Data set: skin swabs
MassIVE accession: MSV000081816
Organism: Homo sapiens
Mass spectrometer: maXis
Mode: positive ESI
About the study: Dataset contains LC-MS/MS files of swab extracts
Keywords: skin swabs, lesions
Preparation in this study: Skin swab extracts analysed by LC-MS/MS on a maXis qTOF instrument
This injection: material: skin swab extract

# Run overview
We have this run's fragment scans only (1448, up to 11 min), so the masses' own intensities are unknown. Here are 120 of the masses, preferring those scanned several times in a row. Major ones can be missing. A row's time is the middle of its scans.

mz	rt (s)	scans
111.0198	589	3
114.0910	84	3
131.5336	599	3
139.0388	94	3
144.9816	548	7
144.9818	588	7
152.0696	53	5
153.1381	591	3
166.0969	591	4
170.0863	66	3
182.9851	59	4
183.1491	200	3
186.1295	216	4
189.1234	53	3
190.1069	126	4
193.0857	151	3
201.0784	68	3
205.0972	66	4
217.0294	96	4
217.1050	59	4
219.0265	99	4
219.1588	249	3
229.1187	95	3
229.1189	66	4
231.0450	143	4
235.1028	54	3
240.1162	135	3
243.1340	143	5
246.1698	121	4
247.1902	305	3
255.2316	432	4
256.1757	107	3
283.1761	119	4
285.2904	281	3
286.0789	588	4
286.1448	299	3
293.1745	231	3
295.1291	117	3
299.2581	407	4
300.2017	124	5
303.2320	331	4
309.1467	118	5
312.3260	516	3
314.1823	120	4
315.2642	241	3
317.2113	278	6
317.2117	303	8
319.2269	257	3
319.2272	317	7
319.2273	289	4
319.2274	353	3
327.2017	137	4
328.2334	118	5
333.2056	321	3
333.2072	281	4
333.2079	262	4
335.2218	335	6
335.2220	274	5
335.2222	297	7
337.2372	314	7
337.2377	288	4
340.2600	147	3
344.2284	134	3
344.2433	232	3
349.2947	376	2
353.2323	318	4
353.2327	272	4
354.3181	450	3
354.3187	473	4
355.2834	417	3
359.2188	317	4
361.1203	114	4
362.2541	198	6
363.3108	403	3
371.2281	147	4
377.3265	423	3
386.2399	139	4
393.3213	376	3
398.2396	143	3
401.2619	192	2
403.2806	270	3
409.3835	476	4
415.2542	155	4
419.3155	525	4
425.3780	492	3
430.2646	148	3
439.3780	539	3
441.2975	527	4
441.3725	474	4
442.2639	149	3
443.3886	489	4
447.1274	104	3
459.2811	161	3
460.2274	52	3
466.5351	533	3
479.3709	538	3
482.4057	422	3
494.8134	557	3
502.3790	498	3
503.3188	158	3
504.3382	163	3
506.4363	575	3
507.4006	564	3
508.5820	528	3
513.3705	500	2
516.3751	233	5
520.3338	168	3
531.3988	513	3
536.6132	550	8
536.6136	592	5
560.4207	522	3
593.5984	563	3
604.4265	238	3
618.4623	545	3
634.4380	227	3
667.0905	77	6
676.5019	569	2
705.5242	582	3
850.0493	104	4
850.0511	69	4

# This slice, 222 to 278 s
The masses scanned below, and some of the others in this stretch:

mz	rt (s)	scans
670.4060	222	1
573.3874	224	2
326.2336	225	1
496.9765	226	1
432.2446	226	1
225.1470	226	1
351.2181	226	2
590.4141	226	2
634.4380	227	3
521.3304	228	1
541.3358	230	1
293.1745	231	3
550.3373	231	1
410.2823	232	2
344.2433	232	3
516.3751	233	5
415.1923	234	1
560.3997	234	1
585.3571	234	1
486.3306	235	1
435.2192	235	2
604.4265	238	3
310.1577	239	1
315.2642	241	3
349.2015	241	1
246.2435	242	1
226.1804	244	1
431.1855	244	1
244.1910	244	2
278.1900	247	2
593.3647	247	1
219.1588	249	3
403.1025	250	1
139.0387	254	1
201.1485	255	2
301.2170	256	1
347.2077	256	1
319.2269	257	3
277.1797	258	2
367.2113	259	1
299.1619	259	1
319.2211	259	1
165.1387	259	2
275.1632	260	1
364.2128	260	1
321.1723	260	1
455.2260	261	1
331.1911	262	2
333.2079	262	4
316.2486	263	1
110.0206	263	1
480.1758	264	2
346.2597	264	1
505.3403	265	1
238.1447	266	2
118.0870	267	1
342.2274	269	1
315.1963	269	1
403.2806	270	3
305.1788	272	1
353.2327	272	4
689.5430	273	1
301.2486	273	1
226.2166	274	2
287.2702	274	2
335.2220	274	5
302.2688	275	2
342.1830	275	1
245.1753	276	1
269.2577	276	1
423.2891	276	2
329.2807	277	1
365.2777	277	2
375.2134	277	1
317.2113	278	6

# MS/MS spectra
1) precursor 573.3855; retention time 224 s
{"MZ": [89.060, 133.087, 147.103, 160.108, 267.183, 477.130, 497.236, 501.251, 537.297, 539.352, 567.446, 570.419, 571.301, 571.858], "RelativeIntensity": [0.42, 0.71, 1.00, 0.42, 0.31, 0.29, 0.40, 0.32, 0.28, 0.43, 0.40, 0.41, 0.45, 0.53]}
By mass alone: 89.060 C4H9O2+.

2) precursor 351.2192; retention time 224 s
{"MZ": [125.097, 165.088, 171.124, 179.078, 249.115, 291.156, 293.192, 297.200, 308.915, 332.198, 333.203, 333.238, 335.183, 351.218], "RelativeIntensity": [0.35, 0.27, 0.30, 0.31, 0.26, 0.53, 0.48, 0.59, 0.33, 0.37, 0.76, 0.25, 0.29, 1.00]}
Composition C20H31O5+; not identified further. This scan alone may not settle the call. Much of the strong signal is not assigned to this ion.

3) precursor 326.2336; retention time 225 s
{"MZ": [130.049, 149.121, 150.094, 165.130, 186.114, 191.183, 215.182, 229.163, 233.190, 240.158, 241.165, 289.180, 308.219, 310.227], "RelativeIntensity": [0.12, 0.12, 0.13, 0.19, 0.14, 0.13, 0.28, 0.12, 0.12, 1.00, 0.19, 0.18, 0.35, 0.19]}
Ranked ion formulas (unconfirmed): C18H32NO4+, score 0.36.

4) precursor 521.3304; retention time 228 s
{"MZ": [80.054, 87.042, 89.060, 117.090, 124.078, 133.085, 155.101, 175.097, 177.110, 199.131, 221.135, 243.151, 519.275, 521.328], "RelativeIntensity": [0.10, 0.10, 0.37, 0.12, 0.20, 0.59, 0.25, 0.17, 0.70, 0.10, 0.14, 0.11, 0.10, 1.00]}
By mass alone: 89.060 C4H9O2+, 87.042 C4H7O2+.

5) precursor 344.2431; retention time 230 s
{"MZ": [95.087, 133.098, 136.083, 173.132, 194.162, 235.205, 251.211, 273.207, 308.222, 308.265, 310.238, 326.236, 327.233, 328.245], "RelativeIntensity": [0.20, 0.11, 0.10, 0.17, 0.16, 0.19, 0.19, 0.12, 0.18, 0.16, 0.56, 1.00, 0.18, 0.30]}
Tentative composition C18H34NO5+.

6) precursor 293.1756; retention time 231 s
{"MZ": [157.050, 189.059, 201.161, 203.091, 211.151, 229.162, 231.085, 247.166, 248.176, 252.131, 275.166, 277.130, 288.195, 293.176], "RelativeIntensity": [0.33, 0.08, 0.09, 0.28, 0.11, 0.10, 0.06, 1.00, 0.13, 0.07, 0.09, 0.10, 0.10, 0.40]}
Tentative composition C17H25O4+.

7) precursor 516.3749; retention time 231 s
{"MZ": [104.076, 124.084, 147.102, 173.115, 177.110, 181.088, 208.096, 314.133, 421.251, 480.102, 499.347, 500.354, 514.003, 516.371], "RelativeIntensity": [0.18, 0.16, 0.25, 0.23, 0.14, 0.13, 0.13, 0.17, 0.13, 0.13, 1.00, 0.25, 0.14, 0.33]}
Neutral losses: NH3 to 499.347.

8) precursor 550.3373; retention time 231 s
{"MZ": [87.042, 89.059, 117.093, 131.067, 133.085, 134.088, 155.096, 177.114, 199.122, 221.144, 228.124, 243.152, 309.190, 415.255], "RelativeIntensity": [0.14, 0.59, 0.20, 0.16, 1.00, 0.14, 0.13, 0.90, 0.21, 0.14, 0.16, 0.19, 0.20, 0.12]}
By mass alone: 117.093 C6H13O2+, 89.059 C4H9O2+, 87.042 C4H7O2+.

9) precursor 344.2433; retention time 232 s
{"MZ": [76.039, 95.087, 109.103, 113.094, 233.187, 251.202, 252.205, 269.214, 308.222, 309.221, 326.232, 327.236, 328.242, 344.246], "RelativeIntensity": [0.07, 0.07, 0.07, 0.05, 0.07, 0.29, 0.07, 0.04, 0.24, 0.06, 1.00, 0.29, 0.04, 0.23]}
Likely formula C18H33NO5 ([M+H]+, ion C18H34NO5+).
Peaks: m/z 76.039 C2H6NO2+; m/z 95.087 C7H11+; m/z 109.103 C8H13+; m/z 113.094 C7H13O+; m/z 233.187 C16H25O+; m/z 251.202 C16H27O2+ (loss of C2H7NO3); m/z 269.214 C16H29O3+ (loss of C2H5NO2); m/z 308.222 C18H30NO3+ (loss of 2 H2O); m/z 326.232 C18H32NO4+ (loss of H2O); m/z 344.246 C18H34NO5+ (precursor)

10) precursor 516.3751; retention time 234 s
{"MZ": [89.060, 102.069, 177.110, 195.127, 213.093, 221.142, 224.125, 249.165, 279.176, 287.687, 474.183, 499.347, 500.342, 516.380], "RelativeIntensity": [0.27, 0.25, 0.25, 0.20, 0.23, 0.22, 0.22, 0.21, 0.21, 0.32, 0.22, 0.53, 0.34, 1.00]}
Tentative composition C24H54NO10+. This spectrum alone may not be enough to confirm it.
Peaks: m/z 89.060 C4H9O2+; m/z 177.110 C8H17O4+; m/z 213.093 C14H13O2+; m/z 249.165 C19H21+; m/z 279.176 C20H23O+; m/z 499.347 C24H51O10+ (loss of NH3); m/z 500.342 C23H50NO10+ (loss of CH4); m/z 516.380 C24H54NO10+ (precursor)

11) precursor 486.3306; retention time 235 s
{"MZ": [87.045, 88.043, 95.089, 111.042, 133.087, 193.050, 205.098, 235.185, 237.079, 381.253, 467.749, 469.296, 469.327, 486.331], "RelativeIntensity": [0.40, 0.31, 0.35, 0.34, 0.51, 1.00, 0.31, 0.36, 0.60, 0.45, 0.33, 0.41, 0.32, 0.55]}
By mass alone: 87.045 C4H7O2+.

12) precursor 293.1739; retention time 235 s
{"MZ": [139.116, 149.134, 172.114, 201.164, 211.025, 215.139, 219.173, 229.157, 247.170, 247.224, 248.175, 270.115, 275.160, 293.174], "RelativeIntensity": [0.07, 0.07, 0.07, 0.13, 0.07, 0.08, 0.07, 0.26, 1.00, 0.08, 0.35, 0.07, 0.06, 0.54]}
Likely formula C17H24O4 ([M+H]+, ion C17H25O4+).
Peaks: m/z 149.134 C11H17+ (loss of C6H8O4); m/z 201.164 C15H21+ (loss of C2H4O4); m/z 219.173 C15H23O+ (loss of C2H2O3); m/z 229.157 C16H21O+ (loss of CH2O2 + H2O); m/z 247.170 C16H23O2+ (loss of CH2O2); m/z 293.174 C17H25O4+ (precursor)

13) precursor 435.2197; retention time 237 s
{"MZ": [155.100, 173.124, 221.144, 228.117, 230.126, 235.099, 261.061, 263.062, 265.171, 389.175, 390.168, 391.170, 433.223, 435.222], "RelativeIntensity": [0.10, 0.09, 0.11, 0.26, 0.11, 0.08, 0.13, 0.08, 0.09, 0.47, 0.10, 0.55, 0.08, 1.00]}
Neutral losses: C2H6O to 389.175.

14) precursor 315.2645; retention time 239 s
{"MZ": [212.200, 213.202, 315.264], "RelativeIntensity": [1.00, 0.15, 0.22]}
Tentatively 2-[3-(decanoylamino)propyl-dimethylazaniumyl]acetate, CCCCCCCCCC(=O)NCCC[N+](C)(C)CC(=O)[O-] (C17H34N2O3, [M+H]+).
Peaks: m/z 212.200 C13H26NO+ (loss of C4H9NO2); m/z 315.264 C17H35N2O3+ (precursor)
Ranked candidates for C17H34N2O3 [M+H]+: 2-[3-(decanoylamino)propyl-dimethylazaniumyl]acetate, CCCCCCCCCC(=O)NCCC[N+](C)(C)CC(=O)[O-], p=53%; not listed, p=47%

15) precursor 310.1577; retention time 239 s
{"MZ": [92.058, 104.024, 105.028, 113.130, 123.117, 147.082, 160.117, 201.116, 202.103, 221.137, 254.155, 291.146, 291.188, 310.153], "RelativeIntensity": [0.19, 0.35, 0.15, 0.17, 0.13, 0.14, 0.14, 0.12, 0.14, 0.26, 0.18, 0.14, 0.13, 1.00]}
Ranked ion formulas (unconfirmed): C15H24N3O2S+, score 0.17.

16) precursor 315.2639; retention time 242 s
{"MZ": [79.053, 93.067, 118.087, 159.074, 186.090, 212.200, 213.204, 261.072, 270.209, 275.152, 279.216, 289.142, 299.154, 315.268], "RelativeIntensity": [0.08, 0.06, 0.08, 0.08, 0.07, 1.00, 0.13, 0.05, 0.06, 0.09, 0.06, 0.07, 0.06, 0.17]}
Tentative composition C17H35N2O3+.
Peaks: m/z 79.053 C6H7+; m/z 93.067 C2H9N2O2+; m/z 118.087 C5H12NO2+ (loss of C12H23NO); m/z 212.200 C13H26NO+ (loss of C4H9NO2)

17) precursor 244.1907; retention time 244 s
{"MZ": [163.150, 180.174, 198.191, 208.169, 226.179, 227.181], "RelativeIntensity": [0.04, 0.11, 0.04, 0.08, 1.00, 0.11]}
Likely formula C13H25NO3 ([M+H]+, ion C13H26NO3+).
Peaks: m/z 180.174 C12H22N+ (loss of CH2O2 + H2O); m/z 208.169 C13H22NO+ (loss of 2 H2O); m/z 226.179 C13H24NO2+ (loss of H2O)

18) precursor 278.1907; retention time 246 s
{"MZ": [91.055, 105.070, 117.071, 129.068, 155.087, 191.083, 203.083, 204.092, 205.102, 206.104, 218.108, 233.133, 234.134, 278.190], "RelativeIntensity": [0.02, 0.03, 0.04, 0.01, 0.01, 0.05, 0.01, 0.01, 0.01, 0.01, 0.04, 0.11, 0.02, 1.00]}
Composition C20H24N+; not identified further. Likely class: Dibenzocycloheptenes.
Peaks: m/z 91.055 C7H7+ (loss of C13H17N); m/z 105.070 C8H9+ (loss of C12H15N); m/z 117.071 C9H9+ (loss of C11H15N); m/z 129.068 C10H9+ (loss of C10H15N); m/z 155.087 C12H11+ (loss of C8H13N); m/z 191.083 C15H11+ (loss of C5H13N); m/z 205.102 C16H13+ (loss of C4H11N); m/z 233.133 C18H17+ (loss of C2H7N); m/z 278.190 C20H24N+ (precursor)

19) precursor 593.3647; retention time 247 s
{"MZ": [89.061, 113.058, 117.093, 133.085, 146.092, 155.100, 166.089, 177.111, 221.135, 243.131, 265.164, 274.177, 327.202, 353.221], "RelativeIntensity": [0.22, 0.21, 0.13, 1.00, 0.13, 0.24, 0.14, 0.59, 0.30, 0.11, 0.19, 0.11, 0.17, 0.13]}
Tentatively HO-PEG13-OH, OCCOCCOCCOCCOCCOCCOCCOCCOCCOCCOCCOCCOCCO (C26H54O14, [M+H]+). The selected precursor is its M+2 isotope peak.

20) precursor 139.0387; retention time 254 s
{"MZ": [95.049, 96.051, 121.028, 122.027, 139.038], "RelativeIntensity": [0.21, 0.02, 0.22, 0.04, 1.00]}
Likely formula C7H6O3 ([M+H]+, ion C7H7O3+).
Peaks: m/z 95.049 C6H7O+ (loss of CO2); m/z 121.028 C7H5O2+ (loss of H2O); m/z 139.038 C7H7O3+ (precursor)

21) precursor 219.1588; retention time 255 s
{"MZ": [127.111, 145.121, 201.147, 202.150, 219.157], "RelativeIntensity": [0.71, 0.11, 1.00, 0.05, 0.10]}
C11H22O4, seen as [M+H]+: MG 8:0. Belongs to monoacylglycerol.
Peaks: m/z 127.111 C8H15O+ (loss of C3H8O3); m/z 145.121 C8H17O2+ (loss of C3H6O2); m/z 201.147 C11H21O3+ (loss of H2O); m/z 219.157 C11H23O4+ (precursor)

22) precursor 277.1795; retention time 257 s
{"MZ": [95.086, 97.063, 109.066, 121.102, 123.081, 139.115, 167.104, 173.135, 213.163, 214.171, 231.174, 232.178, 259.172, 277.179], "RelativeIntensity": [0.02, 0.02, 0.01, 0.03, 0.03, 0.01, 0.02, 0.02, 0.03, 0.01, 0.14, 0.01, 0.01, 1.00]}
Composition C17H25O3+; not identified further.
Peaks: m/z 95.086 C7H11+ (loss of C10H14O3); m/z 97.063 C6H9O+ (loss of C11H16O2); m/z 109.066 C7H9O+ (loss of C10H16O2); m/z 121.102 C9H13+ (loss of C8H12O3); m/z 123.081 C8H11O+ (loss of C9H14O2); m/z 213.163 C16H21+ (loss of CH2O2 + H2O); m/z 231.174 C16H23O+ (loss of CH2O2); m/z 259.172 C17H23O2+ (loss of H2O); m/z 277.179 C17H25O3+ (precursor)

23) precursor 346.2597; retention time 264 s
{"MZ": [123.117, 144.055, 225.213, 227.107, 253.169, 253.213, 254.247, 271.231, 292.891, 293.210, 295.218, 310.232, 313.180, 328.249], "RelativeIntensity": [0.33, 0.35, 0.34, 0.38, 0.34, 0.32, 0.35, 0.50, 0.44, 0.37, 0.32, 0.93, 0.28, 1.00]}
Tentative composition C18H36NO5+. This scan alone may not settle the call.

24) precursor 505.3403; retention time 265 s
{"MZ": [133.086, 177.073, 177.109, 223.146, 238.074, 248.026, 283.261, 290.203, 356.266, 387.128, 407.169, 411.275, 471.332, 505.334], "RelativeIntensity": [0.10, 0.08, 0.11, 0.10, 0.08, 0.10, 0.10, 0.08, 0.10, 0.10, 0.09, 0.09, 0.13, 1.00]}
Tentative composition C24H50NaO9+. Another ion of the same compound would help confirm this.

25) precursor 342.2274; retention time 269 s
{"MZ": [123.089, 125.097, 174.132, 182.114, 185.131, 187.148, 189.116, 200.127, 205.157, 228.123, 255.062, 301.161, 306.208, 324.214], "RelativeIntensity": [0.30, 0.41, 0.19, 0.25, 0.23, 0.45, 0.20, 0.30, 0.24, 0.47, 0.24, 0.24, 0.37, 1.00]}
Tentative composition C18H32NO5+.
Peaks: m/z 125.097 C8H13O+; m/z 185.131 C14H17+; m/z 187.148 C14H19+; m/z 200.127 C10H18NO3+ (loss of C8H14O2); m/z 205.157 C14H21O+ (loss of C4H11NO4); m/z 228.123 C11H18NO4+ (loss of C7H14O); m/z 306.208 C18H28NO3+ (loss of 2 H2O); m/z 324.214 C18H30NO4+ (loss of H2O)

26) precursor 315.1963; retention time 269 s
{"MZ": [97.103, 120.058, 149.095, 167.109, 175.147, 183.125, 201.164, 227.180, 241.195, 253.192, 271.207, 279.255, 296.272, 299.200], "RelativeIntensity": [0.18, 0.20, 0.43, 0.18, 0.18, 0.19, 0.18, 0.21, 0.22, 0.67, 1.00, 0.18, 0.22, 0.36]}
Composition C20H27O3+; not identified further.
Peaks: m/z 97.103 C7H13+; m/z 149.095 C10H13O+ (loss of C10H14O2); m/z 175.147 C13H19+ (loss of C7H8O3); m/z 201.164 C15H21+ (loss of C5H6O3); m/z 227.180 C17H23+ (loss of C3H4O3); m/z 241.195 C18H25+ (loss of C2H2O3); m/z 253.192 C19H25+ (loss of CH2O3); m/z 271.207 C19H27O+ (loss of CO2)

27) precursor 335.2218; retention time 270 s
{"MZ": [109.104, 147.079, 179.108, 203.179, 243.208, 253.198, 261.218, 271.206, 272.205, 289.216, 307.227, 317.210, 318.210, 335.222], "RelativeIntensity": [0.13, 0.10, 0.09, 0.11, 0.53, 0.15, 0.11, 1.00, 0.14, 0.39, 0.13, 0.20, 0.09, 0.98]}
Composition C20H31O4+; not identified further.
Peaks: m/z 147.079 C10H11O+ (loss of C10H20O3); m/z 179.108 C11H15O2+ (loss of C9H16O2); m/z 203.179 C15H23+ (loss of C5H8O4); m/z 243.208 C18H27+ (loss of C2H4O4); m/z 253.198 C19H25+; m/z 271.206 C19H27O+ (loss of CH2O2 + H2O); m/z 289.216 C19H29O2+ (loss of CH2O2); m/z 307.227 C19H31O3+ (loss of CO); m/z 317.210 C20H29O3+ (loss of H2O); m/z 335.222 C20H31O4+ (precursor)

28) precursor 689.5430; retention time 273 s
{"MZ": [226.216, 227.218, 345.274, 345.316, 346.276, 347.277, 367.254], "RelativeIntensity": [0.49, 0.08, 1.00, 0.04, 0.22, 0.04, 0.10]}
Tentative composition C36H73N4O8+. Likely class: Carboxylic acids and derivatives.
Peaks: m/z 226.216 C14H28NO+; m/z 345.316 C24H41O+

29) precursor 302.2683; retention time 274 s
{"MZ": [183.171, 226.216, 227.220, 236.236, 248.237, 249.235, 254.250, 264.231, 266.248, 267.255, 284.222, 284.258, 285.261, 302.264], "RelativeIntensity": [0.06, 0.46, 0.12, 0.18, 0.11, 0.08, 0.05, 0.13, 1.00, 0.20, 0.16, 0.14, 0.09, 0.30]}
Likely formula C17H35NO3 ([M+H]+, ion C17H36NO3+).
Peaks: m/z 226.216 C14H28NO+ (loss of C3H8O2); m/z 236.236 C16H30N+; m/z 248.237 C17H30N+ (loss of 3 H2O); m/z 254.250 C16H32NO+ (loss of CH4O2); m/z 266.248 C17H32NO+ (loss of 2 H2O); m/z 284.258 C17H34NO2+ (loss of H2O)
Ranked candidates for C17H35NO3 [M+H]+: 2-(hydroxymethyl)-6-undecylpiperidine-3,4-diol, CCCCCCCCCCCC1CC(O)C(O)C(CO)N1, p=7%; 2-dodecyl-5-(hydroxymethyl)pyrrolidine-3,4-diol, CCCCCCCCCCCCC1NC(CO)C(O)C1O, p=6%; not listed, p=87%

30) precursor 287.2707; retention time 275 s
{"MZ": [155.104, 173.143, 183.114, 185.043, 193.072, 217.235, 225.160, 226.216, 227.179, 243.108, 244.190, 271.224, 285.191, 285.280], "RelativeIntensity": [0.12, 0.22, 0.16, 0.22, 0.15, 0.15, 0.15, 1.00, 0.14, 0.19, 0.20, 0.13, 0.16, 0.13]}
Tentative composition C16H35N2O2+. This scan alone may not settle the call. Much of the strong signal is not assigned to this ion.

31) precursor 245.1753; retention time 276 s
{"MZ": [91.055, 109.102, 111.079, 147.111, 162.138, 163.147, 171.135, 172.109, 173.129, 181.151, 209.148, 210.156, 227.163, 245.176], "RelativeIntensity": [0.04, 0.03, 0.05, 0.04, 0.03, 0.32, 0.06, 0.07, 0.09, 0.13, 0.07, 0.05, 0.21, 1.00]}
Tentative composition C13H25O4+.
Peaks: m/z 91.055 C7H7+; m/z 109.102 C8H13+ (loss of C5H12O4); m/z 111.079 C7H11O+ (loss of C6H14O3); m/z 163.147 C12H19+; m/z 227.163 C13H23O3+ (loss of H2O); m/z 245.176 C13H25O4+ (precursor)
Ranked candidates for C13H24O4 [M+H]+: Brassylic acid, O=C(O)CCCCCCCCCCCC(=O)O, p=34%; not listed, p=66%

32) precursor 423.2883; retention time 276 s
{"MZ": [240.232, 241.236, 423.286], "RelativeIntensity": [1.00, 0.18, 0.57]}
Likely CCCCCCCCCCCC(=O)NCCC[N+](C)(C)CC(O)CS(=O)(=O)[O-] or a close isomer (C20H42N2O5S, [M+H]+). Likely class: Fatty Acyls.
Peaks: m/z 240.232 C15H30NO+ (loss of C5H13NO4S); m/z 423.286 C20H43N2O5S+ (precursor)

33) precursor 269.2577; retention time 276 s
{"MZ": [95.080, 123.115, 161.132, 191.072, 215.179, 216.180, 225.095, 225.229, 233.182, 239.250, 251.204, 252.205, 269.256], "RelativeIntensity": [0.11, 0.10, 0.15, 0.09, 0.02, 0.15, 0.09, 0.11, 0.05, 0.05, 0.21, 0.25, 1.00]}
Tentative composition C16H33N2O+. This scan alone may not settle the call.

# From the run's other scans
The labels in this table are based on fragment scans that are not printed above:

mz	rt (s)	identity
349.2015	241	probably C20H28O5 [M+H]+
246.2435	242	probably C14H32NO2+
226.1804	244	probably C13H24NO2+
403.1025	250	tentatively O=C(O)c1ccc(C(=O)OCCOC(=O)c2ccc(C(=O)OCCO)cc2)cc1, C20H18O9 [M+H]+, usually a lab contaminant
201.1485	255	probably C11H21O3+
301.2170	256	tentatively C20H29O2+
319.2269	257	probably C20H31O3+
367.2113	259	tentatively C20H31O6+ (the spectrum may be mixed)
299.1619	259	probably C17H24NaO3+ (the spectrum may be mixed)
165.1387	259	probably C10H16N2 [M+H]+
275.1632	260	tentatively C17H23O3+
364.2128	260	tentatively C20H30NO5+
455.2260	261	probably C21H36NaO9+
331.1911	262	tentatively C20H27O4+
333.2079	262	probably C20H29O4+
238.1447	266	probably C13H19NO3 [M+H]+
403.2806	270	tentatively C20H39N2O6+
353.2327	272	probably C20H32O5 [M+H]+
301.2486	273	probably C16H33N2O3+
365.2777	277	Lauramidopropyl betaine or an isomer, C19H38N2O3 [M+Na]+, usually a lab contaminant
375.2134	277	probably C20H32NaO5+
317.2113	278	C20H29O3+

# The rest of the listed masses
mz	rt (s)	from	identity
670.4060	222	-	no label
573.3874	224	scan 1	no label
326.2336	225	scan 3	no label
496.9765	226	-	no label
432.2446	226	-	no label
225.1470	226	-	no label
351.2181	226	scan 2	probably C20H31O5+ (the spectrum may be mixed)
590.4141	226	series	likely a PEG-type polymer or detergent, one of a series with steps of C2H4O
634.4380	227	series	likely a PEG-type polymer or detergent, one of a series with steps of C2H4O
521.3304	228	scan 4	no label
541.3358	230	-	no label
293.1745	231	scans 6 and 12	probably C17H24O4 [M+H]+
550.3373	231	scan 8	no label
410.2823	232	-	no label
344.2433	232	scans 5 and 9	probably C18H33NO5 [M+H]+
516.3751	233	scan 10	tentatively C24H54NO10+
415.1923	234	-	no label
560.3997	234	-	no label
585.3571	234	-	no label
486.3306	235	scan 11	no label
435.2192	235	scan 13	no label
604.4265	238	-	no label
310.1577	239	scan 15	no label
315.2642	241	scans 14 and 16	tentatively 2-[3-(decanoylamino)propyl-dimethylazaniumyl]acetate, C17H34N2O3 [M+H]+, usually a lab contaminant
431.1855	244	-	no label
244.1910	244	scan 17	probably C13H25NO3 [M+H]+
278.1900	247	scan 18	C20H24N+
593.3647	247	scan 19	perhaps an isotope peak of C26H55O14+
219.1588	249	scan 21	putatively MG 8:0, C11H22O4 [M+H]+
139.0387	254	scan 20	probably C7H6O3 [M+H]+
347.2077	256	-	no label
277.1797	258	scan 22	C17H25O3+
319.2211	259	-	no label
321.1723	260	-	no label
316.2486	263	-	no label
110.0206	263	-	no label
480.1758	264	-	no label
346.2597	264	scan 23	tentatively C18H36NO5+
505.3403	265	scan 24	tentatively C24H50NaO9+
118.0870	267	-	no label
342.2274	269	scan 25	tentatively C18H32NO5+
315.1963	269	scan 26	C20H27O3+
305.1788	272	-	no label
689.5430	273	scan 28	tentatively C36H73N4O8+
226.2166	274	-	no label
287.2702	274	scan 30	tentatively C16H35N2O2+ (the spectrum may be mixed)
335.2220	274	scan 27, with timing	probably [M+H-H2O]+ of the molecule that gives 353.2327 (C20H32O5)
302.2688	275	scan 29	probably C17H35NO3 [M+H]+
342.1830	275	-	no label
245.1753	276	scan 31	tentatively C13H25O4+
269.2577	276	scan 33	tentatively C16H33N2O+
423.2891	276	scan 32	likely CCCCCCCCCCCC(=O)NCCC[N+](C)(C)CC(O)CS(=O)(=O)[O-] or an isomer, C20H42N2O5S [M+H]+, usually a lab contaminant
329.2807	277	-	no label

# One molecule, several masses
- At 272 s, 2 masses probably come from one molecule, C20H32O5: 353.2327 [M+H]+ and 335.2220 [M+H-H2O]+.